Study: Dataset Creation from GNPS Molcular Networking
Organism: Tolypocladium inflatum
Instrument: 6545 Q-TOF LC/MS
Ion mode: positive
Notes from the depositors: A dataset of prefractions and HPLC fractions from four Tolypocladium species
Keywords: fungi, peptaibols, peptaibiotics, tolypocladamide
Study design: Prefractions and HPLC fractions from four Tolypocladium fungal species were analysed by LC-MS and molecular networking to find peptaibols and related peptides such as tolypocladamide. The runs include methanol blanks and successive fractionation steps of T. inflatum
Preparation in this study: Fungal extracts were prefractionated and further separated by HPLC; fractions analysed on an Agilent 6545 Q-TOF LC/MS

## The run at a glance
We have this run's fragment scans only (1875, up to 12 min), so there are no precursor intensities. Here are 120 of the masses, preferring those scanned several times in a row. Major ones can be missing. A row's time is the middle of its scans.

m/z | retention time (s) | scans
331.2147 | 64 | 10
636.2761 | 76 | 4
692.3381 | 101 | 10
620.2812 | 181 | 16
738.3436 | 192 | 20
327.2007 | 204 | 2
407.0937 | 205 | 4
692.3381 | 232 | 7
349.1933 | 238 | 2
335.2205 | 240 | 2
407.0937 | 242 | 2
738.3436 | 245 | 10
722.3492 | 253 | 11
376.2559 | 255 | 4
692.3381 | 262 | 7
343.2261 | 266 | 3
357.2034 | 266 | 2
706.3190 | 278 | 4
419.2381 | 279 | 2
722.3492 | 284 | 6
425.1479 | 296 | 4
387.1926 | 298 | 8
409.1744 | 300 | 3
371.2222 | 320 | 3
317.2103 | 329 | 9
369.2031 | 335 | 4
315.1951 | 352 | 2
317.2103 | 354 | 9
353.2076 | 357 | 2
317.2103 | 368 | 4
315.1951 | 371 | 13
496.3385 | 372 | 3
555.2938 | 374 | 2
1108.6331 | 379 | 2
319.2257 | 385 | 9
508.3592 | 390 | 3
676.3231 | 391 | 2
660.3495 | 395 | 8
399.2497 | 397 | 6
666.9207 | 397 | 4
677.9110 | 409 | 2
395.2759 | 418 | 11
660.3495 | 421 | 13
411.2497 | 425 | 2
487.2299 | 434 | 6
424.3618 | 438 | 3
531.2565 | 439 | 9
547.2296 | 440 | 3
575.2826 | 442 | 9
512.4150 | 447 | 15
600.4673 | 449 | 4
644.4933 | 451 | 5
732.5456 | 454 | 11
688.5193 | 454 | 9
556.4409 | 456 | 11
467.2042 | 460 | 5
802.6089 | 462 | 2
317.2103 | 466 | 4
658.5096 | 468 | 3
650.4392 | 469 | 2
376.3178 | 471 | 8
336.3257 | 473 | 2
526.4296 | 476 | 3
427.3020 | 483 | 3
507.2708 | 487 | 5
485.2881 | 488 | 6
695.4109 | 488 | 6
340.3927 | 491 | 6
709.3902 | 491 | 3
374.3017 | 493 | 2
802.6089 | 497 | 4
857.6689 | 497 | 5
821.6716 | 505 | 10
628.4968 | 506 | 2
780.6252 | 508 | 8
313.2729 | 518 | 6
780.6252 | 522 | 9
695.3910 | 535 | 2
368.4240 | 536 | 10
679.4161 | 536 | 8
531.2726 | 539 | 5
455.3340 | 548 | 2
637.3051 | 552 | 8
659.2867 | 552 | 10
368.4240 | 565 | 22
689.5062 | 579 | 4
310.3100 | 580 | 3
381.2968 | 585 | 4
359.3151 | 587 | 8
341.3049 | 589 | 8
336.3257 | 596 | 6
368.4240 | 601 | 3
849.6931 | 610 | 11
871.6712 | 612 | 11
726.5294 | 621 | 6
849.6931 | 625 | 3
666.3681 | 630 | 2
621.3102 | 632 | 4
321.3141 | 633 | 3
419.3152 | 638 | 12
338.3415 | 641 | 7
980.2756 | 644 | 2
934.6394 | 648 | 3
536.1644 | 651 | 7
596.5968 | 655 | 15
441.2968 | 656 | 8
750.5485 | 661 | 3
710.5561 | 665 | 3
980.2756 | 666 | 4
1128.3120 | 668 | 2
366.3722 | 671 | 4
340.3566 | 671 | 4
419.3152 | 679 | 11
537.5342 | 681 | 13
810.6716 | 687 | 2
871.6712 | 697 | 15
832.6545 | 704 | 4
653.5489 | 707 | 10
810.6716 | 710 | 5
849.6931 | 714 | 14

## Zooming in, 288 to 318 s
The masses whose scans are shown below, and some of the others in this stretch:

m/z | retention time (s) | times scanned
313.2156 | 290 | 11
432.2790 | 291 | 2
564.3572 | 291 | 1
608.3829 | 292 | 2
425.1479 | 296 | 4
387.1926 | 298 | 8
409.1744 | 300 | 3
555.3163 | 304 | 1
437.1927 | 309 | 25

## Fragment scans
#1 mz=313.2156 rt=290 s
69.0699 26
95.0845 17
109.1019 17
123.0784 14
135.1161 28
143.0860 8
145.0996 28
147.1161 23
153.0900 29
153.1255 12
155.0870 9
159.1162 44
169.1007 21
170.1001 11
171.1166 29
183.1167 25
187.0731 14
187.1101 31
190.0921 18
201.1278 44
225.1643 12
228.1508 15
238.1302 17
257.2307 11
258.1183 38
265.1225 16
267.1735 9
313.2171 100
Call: Composition C21H29O2+; not identified further. Estimated probability 0.98.
Peak assignments: 313.2171: C21H29O2+ (precursor); 267.1735: C19H23O+ (loss of C2H6O); 228.1508: C16H20O+•; 225.1643: C17H21+ (loss of C4H8O2); 201.1278: C14H17O+; 183.1167: C14H15+; 171.1166: C13H15+; 169.1007: C13H13+; 159.1162: C12H15+; 153.0900: C9H13O2+; 147.1161: C11H15+; 143.0860: C11H11+; 135.1161: C10H15+; 109.1019: C8H13+; 95.0845: C7H11+; 69.0699: C5H9+
Candidates for C21H28O2 [M+H]+, with the chance of each: 0.24 dydrogesterone, CC(=O)C1CCC2C3C=CC4=CC(=O)CCC4(C)C3CCC12C; 0.76 something else

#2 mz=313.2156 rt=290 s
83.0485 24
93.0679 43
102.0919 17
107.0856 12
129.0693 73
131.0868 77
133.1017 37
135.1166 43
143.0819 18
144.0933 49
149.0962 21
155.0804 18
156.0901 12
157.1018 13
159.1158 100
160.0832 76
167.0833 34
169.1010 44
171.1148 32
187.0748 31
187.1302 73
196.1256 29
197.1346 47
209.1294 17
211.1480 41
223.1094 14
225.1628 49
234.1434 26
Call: C21H29O2+; most likely C21H28O2 as [M+H]+. No structure assigned. Estimated probability 0.79.
Peak assignments: 225.1628: C17H21+ (loss of C4H8O2); 211.1480: C16H19+; 196.1256: C15H16+•; 187.0748: C12H11O2+; 169.1010: C13H13+; 159.1158: C12H15+; 157.1018: C12H13+; 149.0962: C10H13O+; 144.0933: C11H12+•; 135.1166: C10H15+; 133.1017: C10H13+; 129.0693: C10H9+; 107.0856: C8H11+; 83.0485: C5H7O+
Candidates for C21H28O2 [M+H]+, with the chance of each: 0.24 dydrogesterone, CC(=O)C1CCC2C3C=CC4=CC(=O)CCC4(C)C3CCC12C; 0.14 CC(=O)C1CCC2C3C(C=O)=C4C=CCCC4(C)C3CCC12C; 0.10 C=CC12CC(O)C(=C)C=C1CCC1C3CCC(=O)C3(C)CCC12; 0.52 something else

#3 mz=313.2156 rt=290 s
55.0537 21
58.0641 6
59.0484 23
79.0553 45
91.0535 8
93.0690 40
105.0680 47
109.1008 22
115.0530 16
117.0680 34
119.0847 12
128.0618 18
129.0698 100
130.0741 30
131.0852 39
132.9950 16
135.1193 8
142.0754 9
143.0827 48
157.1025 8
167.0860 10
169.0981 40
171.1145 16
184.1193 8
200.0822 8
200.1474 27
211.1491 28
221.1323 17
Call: C21H29O2+; most likely C21H28O2 as [M+H]+. No structure assigned.

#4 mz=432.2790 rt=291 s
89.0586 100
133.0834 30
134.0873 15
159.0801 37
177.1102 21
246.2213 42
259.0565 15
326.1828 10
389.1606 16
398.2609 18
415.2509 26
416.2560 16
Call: Composition C18H42NO10+; not identified further. This scan alone may not settle the call.

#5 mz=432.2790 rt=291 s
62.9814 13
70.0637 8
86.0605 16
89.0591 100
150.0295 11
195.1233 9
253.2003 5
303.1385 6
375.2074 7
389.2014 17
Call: [M+NH4]+ of C18H38O10, probably Nonaethylene glycol, OCCOCCOCCOCCOCCOCCOCCOCCOCCO. Estimated probability 0.79. Likely class: Organooxygen compounds. This scan alone may not settle the call.
Peak assignments: 195.1233: C8H19O5+ (*OCCOCCOCCOCCO); 89.0591: C4H9O2+ (*CCOCCO)
Candidates for C18H38O10 [M+NH4]+, with the chance of each: 0.79 Nonaethylene glycol, OCCOCCOCCOCCOCCOCCOCCOCCOCCO; 0.21 something else

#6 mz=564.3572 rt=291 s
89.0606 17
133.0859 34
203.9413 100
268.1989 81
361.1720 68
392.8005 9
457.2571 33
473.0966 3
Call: Ion formula probably C24H54NO13+. This scan alone may not settle the call. Much of the strong signal is not assigned to this ion.

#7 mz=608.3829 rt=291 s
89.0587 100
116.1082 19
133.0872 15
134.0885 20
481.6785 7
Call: [M+NH4]+ of C26H54O14; best candidate, uncertain: HO-PEG13-OH, OCCOCCOCCOCCOCCOCCOCCOCCOCCOCCOCCOCCOCCO. Estimated probability 0.65. Likely class: Organooxygen compounds.
Peak assignments: 89.0587: C4H9O2+
Candidates for C26H54O14 [M+NH4]+, with the chance of each: 0.65 HO-PEG13-OH, OCCOCCOCCOCCOCCOCCOCCOCCOCCOCCOCCOCCOCCO; 0.35 something else

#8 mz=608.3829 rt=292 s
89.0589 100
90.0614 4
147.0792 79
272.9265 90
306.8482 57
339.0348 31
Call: [M+NH4]+ of C26H54O14; best candidate, uncertain: HO-PEG13-OH, OCCOCCOCCOCCOCCOCCOCCOCCOCCOCCOCCOCCOCCO. Estimated probability 0.61. Likely class: Organooxygen compounds. This scan alone may not settle the call.
Peak assignments: 147.0792: C10H11O+; 89.0589: C4H9O2+
Candidates for C26H54O14 [M+NH4]+, with the chance of each: 0.61 HO-PEG13-OH, OCCOCCOCCOCCOCCOCCOCCOCCOCCOCCOCCOCCOCCO; 0.39 something else

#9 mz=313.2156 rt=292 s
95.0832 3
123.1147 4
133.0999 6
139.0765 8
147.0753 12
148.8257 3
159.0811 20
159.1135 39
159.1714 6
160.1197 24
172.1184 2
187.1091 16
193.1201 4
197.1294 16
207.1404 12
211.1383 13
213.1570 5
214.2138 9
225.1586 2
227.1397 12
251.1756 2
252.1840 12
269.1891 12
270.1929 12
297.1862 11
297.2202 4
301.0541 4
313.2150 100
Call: Ion formula probably C21H29O2+. Much of the strong signal is not assigned to this ion.

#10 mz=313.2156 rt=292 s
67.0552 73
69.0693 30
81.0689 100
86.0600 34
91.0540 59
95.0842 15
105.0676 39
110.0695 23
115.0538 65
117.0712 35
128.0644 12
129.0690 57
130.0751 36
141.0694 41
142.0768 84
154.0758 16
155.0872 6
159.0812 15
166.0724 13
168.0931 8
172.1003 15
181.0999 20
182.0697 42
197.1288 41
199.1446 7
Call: Composition C21H29O2+; not identified further. Estimated probability 0.92.
Peak assignments: 181.0999: C14H13+; 159.0812: C11H11O+; 142.0768: C11H10+•; 141.0694: C11H9+; 129.0690: C10H9+; 115.0538: C9H7+; 91.0540: C7H7+; 81.0689: C6H9+; 69.0693: C5H9+

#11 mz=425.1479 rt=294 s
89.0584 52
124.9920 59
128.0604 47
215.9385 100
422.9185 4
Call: Ion formula probably C21H26KN2O5+. This ion alone may not settle the call. Much of the strong signal is not assigned to this ion.

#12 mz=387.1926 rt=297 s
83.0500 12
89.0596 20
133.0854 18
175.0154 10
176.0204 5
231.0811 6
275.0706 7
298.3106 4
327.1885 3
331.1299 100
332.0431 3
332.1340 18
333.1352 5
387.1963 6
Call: Ion formula probably C21H27N2O5+. Estimated probability 0.76.
Peak assignments: 331.1299: C17H19N2O5+ (loss of C4H8); 83.0500: C5H7O+

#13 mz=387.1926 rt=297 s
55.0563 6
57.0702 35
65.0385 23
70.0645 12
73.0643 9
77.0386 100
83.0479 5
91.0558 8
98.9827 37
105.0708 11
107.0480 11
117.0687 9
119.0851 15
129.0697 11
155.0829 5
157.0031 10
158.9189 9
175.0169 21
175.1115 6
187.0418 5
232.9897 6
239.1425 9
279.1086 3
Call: Ion formula probably C21H27N2O5+. This scan alone may not settle the call. Estimated probability 0.74.
Peak assignments: 239.1425: C17H19O+; 175.1115: C12H15O+; 129.0697: C10H9+; 119.0851: C9H11+; 107.0480: C7H7O+; 105.0708: C8H9+; 77.0386: C6H5+; 73.0643: C4H9O+; 70.0645: C4H8N+; 65.0385: C5H5+; 57.0702: C4H9+

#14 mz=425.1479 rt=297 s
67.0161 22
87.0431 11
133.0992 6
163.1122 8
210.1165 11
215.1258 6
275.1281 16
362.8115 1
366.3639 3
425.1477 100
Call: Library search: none. No formula scored well. Low-mass fragments fit 163.1122 C11H15O+, 87.0431 C4H7O2+.

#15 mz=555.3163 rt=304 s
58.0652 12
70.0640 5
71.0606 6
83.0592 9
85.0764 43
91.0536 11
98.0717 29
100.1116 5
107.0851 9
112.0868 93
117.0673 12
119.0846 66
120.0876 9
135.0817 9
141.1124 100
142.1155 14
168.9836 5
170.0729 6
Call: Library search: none. No formula scored well. Low-mass fragments fit 119.0846 C9H11+, 107.0851 C8H11+, 100.1116 C6H14N+, 91.0536 C7H7+, 85.0764 C4H9N2+, 71.0606 C3H7N2+, 70.0640 C4H8N+, 58.0652 C3H8N+.

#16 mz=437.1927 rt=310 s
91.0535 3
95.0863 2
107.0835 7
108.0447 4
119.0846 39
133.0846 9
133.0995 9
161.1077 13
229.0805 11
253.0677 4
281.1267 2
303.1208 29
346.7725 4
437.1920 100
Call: Ion formula probably C24H30NaO6+. This scan alone may not settle the call. Estimated probability 0.76.
Peak assignments: 437.1920: C24H30NaO6+ (precursor); 253.0677: C10H14NaO6+; 119.0846: C9H11+; 95.0863: C7H11+; 91.0535: C7H7+
Candidates for C24H30O6 [M+Na]+, with the chance of each: 0.11 Dimethyldibenzylidene sorbitol, Cc1ccc(C2OC3COC(c4ccc(C)c(C)c4)OC3C(C(O)CO)O2)cc1C; 0.05 CCc1ccc(C2OC3COC(c4ccc(CC)cc4)OC3C(C(O)CO)O2)cc1; 0.84 something else

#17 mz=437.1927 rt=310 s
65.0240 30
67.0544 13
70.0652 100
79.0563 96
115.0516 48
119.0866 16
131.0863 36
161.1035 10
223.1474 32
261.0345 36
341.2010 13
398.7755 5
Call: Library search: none. No formula scored well. Low-mass fragments fit 131.0863 C10H11+, 70.0652 C4H8N+, 67.0544 C5H7+. Commonly read as 70.0652 (proline immonium), though other structures fit.

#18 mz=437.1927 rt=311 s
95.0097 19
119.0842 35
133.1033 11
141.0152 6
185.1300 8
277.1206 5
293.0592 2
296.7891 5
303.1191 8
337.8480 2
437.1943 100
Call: Ion formula probably C24H30NaO6+. This scan alone may not settle the call.

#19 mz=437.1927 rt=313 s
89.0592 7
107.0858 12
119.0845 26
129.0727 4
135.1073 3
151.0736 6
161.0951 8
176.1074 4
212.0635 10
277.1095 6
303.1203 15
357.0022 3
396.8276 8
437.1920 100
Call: Ion formula probably C24H30NaO6+. Estimated probability 0.68.
Peak assignments: 437.1920: C24H30NaO6+ (precursor); 303.1203: C15H20NaO5+; 161.0951: C11H13O+; 151.0736: C7H12NaO2+; 119.0845: C9H11+; 107.0858: C8H11+
Candidates for C24H30O6 [M+Na]+, with the chance of each: 0.14 Dimethyldibenzylidene sorbitol, Cc1ccc(C2OC3COC(c4ccc(C)c(C)c4)OC3C(C(O)CO)O2)cc1C; 0.05 CCc1ccc(C2OC3COC(c4ccc(CC)cc4)OC3C(C(O)CO)O2)cc1; 0.81 something else

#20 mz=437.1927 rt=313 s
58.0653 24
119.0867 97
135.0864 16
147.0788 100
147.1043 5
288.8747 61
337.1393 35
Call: Ion formula probably C24H30NaO6+. This scan alone may not settle the call.

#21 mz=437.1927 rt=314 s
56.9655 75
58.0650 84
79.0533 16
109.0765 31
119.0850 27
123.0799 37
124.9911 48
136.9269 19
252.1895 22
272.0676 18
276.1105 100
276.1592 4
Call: Ion formula probably C24H30NaO6+. This scan alone may not settle the call. Much of the strong signal is not assigned to this ion.

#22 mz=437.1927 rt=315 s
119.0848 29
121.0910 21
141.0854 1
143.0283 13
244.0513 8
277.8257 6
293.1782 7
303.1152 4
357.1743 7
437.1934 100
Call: Ion formula probably C24H30NaO6+. This scan alone may not settle the call.

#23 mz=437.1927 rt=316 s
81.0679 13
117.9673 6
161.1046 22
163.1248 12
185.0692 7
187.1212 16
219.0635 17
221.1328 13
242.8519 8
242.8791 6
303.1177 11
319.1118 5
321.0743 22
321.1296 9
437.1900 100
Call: Ion formula probably C24H30NaO6+. This scan alone may not settle the call.

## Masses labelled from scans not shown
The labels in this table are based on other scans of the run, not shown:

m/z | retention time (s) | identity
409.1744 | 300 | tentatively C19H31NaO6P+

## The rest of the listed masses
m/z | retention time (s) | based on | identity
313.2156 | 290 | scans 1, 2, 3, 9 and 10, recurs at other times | probably C21H28O2 [M+H]+ (perhaps background, or a peak's tail)
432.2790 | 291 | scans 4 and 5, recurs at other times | likely Nonaethylene glycol, C18H38O10 [M+NH4]+, usually a lab contaminant (perhaps background, or a peak's tail)
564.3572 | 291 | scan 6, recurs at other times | tentatively C24H54NO13+ (the spectrum may be mixed) (perhaps background, or a peak's tail)
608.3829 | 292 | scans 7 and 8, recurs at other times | tentatively HO-PEG13-OH, C26H54O14 [M+NH4]+, usually a lab contaminant (perhaps background, or a peak's tail)
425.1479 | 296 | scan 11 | tentatively C21H26KN2O5+ (the spectrum may be mixed)
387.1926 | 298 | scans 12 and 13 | tentatively C21H27N2O5+
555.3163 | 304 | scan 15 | unassigned
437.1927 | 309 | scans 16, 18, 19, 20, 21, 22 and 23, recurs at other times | tentatively C24H30NaO6+ (perhaps background, or a peak's tail)